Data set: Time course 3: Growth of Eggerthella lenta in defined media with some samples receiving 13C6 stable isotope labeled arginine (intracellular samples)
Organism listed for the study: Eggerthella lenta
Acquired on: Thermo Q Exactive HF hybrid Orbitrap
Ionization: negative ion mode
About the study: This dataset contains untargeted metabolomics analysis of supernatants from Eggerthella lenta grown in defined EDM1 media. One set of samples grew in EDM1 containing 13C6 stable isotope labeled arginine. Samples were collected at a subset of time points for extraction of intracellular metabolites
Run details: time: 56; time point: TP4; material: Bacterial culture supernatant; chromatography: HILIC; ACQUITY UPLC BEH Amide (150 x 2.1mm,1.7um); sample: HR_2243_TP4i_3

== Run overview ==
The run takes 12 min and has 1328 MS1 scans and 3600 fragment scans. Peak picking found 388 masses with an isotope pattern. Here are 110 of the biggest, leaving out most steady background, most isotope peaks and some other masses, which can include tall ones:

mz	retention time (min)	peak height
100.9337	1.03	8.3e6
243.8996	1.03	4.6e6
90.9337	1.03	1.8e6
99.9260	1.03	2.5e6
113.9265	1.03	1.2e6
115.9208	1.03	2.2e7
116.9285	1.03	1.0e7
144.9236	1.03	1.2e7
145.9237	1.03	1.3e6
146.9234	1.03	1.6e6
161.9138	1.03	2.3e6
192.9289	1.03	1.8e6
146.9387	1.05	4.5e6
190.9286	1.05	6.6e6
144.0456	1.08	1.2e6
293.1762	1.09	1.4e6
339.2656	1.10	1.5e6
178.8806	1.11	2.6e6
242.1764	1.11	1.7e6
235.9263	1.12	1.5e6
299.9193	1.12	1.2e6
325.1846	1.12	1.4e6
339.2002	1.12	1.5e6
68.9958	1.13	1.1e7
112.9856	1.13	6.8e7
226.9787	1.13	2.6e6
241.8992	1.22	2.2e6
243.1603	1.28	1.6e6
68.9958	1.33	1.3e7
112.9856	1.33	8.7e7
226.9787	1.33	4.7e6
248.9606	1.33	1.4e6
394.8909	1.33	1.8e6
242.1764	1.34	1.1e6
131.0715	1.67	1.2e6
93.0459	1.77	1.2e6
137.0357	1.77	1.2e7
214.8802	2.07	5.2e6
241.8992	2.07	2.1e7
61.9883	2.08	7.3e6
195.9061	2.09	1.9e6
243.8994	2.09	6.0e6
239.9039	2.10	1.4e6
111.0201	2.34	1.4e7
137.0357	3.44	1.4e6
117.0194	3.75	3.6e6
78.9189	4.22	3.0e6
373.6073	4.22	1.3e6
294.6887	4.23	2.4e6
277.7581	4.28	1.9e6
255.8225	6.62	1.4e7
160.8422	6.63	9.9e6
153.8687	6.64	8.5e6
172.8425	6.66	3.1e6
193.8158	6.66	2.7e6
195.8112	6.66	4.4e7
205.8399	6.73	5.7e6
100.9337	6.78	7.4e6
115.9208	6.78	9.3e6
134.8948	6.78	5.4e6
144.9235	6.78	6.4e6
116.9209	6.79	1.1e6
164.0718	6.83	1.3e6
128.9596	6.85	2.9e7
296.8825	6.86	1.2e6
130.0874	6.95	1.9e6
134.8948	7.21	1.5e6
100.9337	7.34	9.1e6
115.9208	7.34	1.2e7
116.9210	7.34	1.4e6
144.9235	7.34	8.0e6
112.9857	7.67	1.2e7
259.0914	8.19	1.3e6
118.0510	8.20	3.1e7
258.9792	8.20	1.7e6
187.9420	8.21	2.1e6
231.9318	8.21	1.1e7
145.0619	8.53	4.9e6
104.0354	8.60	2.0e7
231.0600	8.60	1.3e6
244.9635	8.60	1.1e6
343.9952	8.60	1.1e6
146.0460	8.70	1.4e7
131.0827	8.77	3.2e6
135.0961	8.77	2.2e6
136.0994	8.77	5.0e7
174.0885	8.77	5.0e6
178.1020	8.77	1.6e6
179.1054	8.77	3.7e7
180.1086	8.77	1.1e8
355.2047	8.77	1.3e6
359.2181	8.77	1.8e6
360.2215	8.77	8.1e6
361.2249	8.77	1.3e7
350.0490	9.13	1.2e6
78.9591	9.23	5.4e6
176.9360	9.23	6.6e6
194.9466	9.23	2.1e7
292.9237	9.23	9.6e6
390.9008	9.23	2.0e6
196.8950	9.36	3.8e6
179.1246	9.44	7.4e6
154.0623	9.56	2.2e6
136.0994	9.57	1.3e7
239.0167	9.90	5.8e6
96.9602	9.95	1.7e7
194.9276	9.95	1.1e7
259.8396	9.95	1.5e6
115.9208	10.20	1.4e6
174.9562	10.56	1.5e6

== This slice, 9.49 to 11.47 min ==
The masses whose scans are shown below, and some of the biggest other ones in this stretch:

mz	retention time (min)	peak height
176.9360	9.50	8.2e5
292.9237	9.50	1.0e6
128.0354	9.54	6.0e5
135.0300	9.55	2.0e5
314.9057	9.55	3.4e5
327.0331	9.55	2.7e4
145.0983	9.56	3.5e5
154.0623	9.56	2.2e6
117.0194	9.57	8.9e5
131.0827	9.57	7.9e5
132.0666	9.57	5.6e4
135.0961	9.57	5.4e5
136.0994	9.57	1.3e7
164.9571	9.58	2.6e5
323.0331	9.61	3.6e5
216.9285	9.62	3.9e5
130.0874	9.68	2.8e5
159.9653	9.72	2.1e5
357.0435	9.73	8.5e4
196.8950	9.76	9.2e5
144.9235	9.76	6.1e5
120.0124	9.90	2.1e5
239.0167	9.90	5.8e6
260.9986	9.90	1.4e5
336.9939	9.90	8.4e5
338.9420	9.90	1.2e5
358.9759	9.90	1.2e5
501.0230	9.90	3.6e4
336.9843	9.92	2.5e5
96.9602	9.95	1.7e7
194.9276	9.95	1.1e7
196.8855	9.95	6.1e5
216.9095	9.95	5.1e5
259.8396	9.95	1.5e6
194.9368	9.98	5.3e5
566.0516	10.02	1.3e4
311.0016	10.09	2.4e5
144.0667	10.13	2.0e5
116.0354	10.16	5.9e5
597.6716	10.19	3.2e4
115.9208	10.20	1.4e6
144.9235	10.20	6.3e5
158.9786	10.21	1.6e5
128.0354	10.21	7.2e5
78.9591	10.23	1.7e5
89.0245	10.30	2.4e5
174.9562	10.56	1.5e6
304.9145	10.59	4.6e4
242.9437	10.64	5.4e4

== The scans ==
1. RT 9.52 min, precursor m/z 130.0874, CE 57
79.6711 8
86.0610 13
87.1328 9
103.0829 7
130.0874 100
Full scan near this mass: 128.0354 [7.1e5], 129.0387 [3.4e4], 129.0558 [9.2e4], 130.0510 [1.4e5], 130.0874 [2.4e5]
Ion formula C6H12NO2-; adduct and structure open. This scan alone may not settle the call.

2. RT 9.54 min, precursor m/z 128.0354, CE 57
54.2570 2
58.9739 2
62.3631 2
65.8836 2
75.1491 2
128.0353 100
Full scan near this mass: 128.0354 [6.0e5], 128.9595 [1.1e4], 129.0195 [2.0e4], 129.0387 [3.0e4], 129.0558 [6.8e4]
Ion formula probably C5H6NO3-. This scan alone may not settle the call.

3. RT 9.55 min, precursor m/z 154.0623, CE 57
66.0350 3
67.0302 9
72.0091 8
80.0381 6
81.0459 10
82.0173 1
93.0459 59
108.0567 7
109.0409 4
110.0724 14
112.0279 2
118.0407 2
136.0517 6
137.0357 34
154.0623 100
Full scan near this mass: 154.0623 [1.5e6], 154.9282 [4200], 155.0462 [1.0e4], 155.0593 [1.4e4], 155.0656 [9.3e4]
C6H9N3O2, seen as [M-H]-. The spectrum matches histidine, NC(Cc1cnc[nH]1)C(=O)O (MSI level 2).

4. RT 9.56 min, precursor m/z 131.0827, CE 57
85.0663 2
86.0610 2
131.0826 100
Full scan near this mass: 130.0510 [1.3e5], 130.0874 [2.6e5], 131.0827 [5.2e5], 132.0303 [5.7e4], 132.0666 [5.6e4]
Ion formula C5H11N2O2-; adduct and structure open. May be an in-source fragment.

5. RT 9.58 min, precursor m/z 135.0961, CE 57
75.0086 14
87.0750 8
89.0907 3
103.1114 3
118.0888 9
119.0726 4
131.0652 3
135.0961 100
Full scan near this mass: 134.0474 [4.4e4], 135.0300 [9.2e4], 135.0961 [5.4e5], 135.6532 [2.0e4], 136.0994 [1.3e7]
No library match. Formula: undetermined. Losses from the precursor: CH2O2 to 89.0907.

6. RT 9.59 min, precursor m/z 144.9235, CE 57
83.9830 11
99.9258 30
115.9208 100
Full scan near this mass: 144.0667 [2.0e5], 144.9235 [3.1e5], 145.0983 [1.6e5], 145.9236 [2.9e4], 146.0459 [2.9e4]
Reads as inorganic or metal-containing ion. This scan alone may not settle the call. Estimated probability 0.78.

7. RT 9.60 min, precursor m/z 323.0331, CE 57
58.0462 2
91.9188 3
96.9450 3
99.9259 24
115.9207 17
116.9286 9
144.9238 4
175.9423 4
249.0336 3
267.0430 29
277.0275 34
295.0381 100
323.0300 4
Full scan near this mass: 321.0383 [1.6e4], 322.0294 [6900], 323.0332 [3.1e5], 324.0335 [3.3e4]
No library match. Candidate ion formulas, none certain: C14H12O7P-, score 0.74. Under C14H12O7P-: assigned ions: 295.0381 C13H12O6P-, 277.0275 C13H10O5P-. Losses from the precursor: CO to 295.0381, CH2O2 to 277.0275.

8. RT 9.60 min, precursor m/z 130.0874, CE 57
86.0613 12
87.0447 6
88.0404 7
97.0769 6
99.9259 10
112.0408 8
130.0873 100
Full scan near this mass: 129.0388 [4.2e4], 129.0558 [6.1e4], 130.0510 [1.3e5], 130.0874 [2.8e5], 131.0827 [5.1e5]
Fragments: 88.0404 C3H6NO2-, 87.0447 C4H7O2-, 86.0613 C4H8NO-. C6H12NO2-; most likely C6H13NO2 as [M-H]-. No structure assigned. Estimated probability 0.84.
Ranked candidates for C6H13NO2 [M-H]-:
Leucine, CC(C)CC(N)C(=O)O, p=14%
2-(propan-2-ylamino)propanoic acid, CC(C)NC(C)C(=O)O, p=4%
something else, p=82%

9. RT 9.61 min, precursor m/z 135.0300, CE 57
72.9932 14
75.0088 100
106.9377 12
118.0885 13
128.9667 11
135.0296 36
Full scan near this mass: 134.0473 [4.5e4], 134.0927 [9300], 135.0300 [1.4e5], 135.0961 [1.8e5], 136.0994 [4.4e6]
Ion formula C4H7O5-; adduct and structure open. Estimated probability 1.00.

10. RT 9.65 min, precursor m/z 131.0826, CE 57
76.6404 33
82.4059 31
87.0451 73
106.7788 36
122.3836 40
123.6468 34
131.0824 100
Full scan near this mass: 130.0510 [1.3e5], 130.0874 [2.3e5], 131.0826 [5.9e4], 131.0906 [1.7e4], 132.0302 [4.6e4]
Ion formula C5H11N2O2-; adduct and structure open. This scan alone may not settle the call. Much of the strong signal is not assigned to this ion.

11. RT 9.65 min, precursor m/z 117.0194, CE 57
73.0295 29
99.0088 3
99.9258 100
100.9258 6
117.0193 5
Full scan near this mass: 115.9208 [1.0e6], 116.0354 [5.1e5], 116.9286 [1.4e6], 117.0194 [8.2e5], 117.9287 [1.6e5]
Likely Succinic acid, O=C(O)CCC(=O)O (C4H6O4, [M-H]-). The spectrum may be mixed.

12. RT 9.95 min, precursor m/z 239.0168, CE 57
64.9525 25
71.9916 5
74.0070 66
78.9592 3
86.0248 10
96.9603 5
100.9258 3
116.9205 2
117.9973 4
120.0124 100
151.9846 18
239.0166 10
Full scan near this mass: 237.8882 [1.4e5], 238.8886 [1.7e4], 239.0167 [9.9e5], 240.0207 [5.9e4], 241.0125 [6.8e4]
Peaks explained: 120.0124 C3H6NO2S-, 74.0070 C2H4NS-, 64.9525 HS2-. Putatively Cystine (C6H12N2O4S2, [M-H]-): NC(CSSCC(N)C(=O)O)C(=O)O No standard was run, so an isomer is possible.

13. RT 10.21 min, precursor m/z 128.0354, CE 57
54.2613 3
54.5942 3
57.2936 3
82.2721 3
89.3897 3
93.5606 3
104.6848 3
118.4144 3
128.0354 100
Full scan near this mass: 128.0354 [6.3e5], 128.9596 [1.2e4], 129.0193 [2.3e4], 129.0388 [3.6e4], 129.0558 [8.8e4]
Ion formula probably C5H6NO3-. This scan alone may not settle the call.

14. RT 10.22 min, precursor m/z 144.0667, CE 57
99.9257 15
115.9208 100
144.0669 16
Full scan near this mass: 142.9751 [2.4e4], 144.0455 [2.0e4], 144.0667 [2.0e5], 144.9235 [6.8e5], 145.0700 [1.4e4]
Ion formula C6H10NO3-; adduct and structure open. This scan alone may not settle the call. Much of the strong signal is not assigned to this ion.

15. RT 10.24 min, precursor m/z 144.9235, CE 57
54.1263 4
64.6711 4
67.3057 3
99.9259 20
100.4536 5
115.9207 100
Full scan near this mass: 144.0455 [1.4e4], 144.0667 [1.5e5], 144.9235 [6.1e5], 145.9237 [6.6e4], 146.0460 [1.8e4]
Reads as inorganic or metal-containing ion. Estimated probability 0.80.

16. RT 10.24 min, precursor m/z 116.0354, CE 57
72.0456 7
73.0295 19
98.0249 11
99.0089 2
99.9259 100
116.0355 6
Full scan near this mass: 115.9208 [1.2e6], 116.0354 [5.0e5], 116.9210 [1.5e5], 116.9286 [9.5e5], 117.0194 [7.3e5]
Assigned ions: 98.0249 C4H4NO2-, 73.0295 C3H5O2-, 72.0456 C3H6NO-. Ion formula C4H6NO3-; adduct and structure open. Much of the strong signal is not assigned to this ion. The spectrum may be mixed.

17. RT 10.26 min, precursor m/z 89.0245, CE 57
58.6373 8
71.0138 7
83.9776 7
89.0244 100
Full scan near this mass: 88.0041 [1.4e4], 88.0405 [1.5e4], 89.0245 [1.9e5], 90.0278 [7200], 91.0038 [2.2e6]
C3H5O3-; most likely C3H6O3 as [M-H]-. No structure assigned.

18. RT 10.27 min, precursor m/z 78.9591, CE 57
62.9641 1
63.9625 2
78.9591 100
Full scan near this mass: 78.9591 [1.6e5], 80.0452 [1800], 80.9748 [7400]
Reads as inorganic or metal-containing ion. This scan alone may not settle the call. Estimated probability 0.78.

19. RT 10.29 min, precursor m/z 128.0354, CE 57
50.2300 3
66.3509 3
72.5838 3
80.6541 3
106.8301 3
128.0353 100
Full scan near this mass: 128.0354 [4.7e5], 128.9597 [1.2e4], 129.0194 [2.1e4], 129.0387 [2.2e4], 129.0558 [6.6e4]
Ion formula C5H6NO3-; adduct and structure open. This scan alone may not settle the call.

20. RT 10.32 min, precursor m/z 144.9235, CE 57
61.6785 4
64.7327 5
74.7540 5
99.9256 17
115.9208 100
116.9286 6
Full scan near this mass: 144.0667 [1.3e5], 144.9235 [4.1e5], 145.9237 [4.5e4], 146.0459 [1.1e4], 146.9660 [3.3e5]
Reads as inorganic or metal-containing ion. Estimated probability 0.80.

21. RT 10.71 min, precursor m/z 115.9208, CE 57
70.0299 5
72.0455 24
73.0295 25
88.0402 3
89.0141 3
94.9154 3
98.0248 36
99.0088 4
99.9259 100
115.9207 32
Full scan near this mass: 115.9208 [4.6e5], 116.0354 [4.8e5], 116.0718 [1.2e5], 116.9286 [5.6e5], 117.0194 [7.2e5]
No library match. Formula: undetermined. The spectrum may be mixed.

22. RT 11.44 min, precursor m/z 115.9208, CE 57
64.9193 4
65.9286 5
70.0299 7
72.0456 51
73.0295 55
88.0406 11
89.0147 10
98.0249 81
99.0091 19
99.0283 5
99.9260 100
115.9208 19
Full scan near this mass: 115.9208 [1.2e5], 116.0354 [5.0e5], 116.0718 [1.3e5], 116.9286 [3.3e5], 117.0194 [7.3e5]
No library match. Formula: undetermined. The spectrum may be mixed.

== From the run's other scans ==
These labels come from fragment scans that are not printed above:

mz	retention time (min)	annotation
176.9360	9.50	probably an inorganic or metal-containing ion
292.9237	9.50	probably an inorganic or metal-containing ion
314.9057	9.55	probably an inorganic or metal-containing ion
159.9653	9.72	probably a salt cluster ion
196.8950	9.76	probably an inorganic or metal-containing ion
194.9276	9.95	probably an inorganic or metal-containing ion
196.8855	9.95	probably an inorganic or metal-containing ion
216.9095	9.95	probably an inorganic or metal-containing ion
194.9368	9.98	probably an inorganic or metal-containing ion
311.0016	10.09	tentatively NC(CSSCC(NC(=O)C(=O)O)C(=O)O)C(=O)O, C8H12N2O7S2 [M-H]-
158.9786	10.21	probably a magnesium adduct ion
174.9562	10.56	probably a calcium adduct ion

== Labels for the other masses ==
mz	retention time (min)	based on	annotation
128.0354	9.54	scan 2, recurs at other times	tentatively C5H6NO3- (perhaps background, or a peak's tail)
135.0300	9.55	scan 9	C4H7O5-
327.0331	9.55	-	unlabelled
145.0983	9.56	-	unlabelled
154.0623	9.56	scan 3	putatively histidine, C6H9N3O2 [M-H]-
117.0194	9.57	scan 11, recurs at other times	likely Succinic acid, C4H6O4 [M-H]- (the spectrum may be mixed) (perhaps background, or a peak's tail)
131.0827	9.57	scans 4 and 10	probably C5H11N2O2-
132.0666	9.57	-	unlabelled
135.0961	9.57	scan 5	unlabelled
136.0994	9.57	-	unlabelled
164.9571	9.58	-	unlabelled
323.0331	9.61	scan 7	unlabelled
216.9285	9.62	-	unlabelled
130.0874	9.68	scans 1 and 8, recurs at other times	probably C6H13NO2 [M-H]- (perhaps background, or a peak's tail)
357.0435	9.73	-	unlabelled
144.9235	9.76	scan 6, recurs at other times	probably an inorganic or metal-containing ion (perhaps background, or a peak's tail)
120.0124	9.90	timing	probably an in-source fragment of the molecule that gives 239.0167 (putatively Cystine)
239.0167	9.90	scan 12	putatively Cystine, C6H12N2O4S2 [M-H]-
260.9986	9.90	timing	probably [M+Na-2H]- of the molecule that gives 239.0167 (putatively Cystine)
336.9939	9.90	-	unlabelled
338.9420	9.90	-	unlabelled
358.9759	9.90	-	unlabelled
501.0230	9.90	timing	probably [2M+Na-2H]- of the molecule that gives 239.0167 (putatively Cystine)
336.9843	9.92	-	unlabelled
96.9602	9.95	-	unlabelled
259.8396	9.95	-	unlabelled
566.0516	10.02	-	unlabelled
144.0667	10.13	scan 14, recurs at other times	probably C6H10NO3- (the spectrum may be mixed) (perhaps background, or a peak's tail)
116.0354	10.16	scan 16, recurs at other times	probably C4H6NO3- (the spectrum may be mixed) (perhaps background, or a peak's tail)
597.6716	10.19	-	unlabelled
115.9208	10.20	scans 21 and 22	unlabelled
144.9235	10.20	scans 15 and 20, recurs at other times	probably an inorganic or metal-containing ion (perhaps background, or a peak's tail)
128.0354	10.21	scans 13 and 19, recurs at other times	tentatively C5H6NO3- (perhaps background, or a peak's tail)
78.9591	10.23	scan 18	probably an inorganic or metal-containing ion
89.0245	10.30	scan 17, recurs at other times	probably C3H6O3 [M-H]- (perhaps background, or a peak's tail)
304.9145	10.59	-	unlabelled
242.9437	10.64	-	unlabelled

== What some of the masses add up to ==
- At 9.90 min, 4 masses probably come from one molecule, putatively Cystine (C6H12N2O4S2): 239.0167 [M-H]-, 260.9986 [M+Na-2H]-, 501.0230 [2M+Na-2H]- and 120.0124 fragment.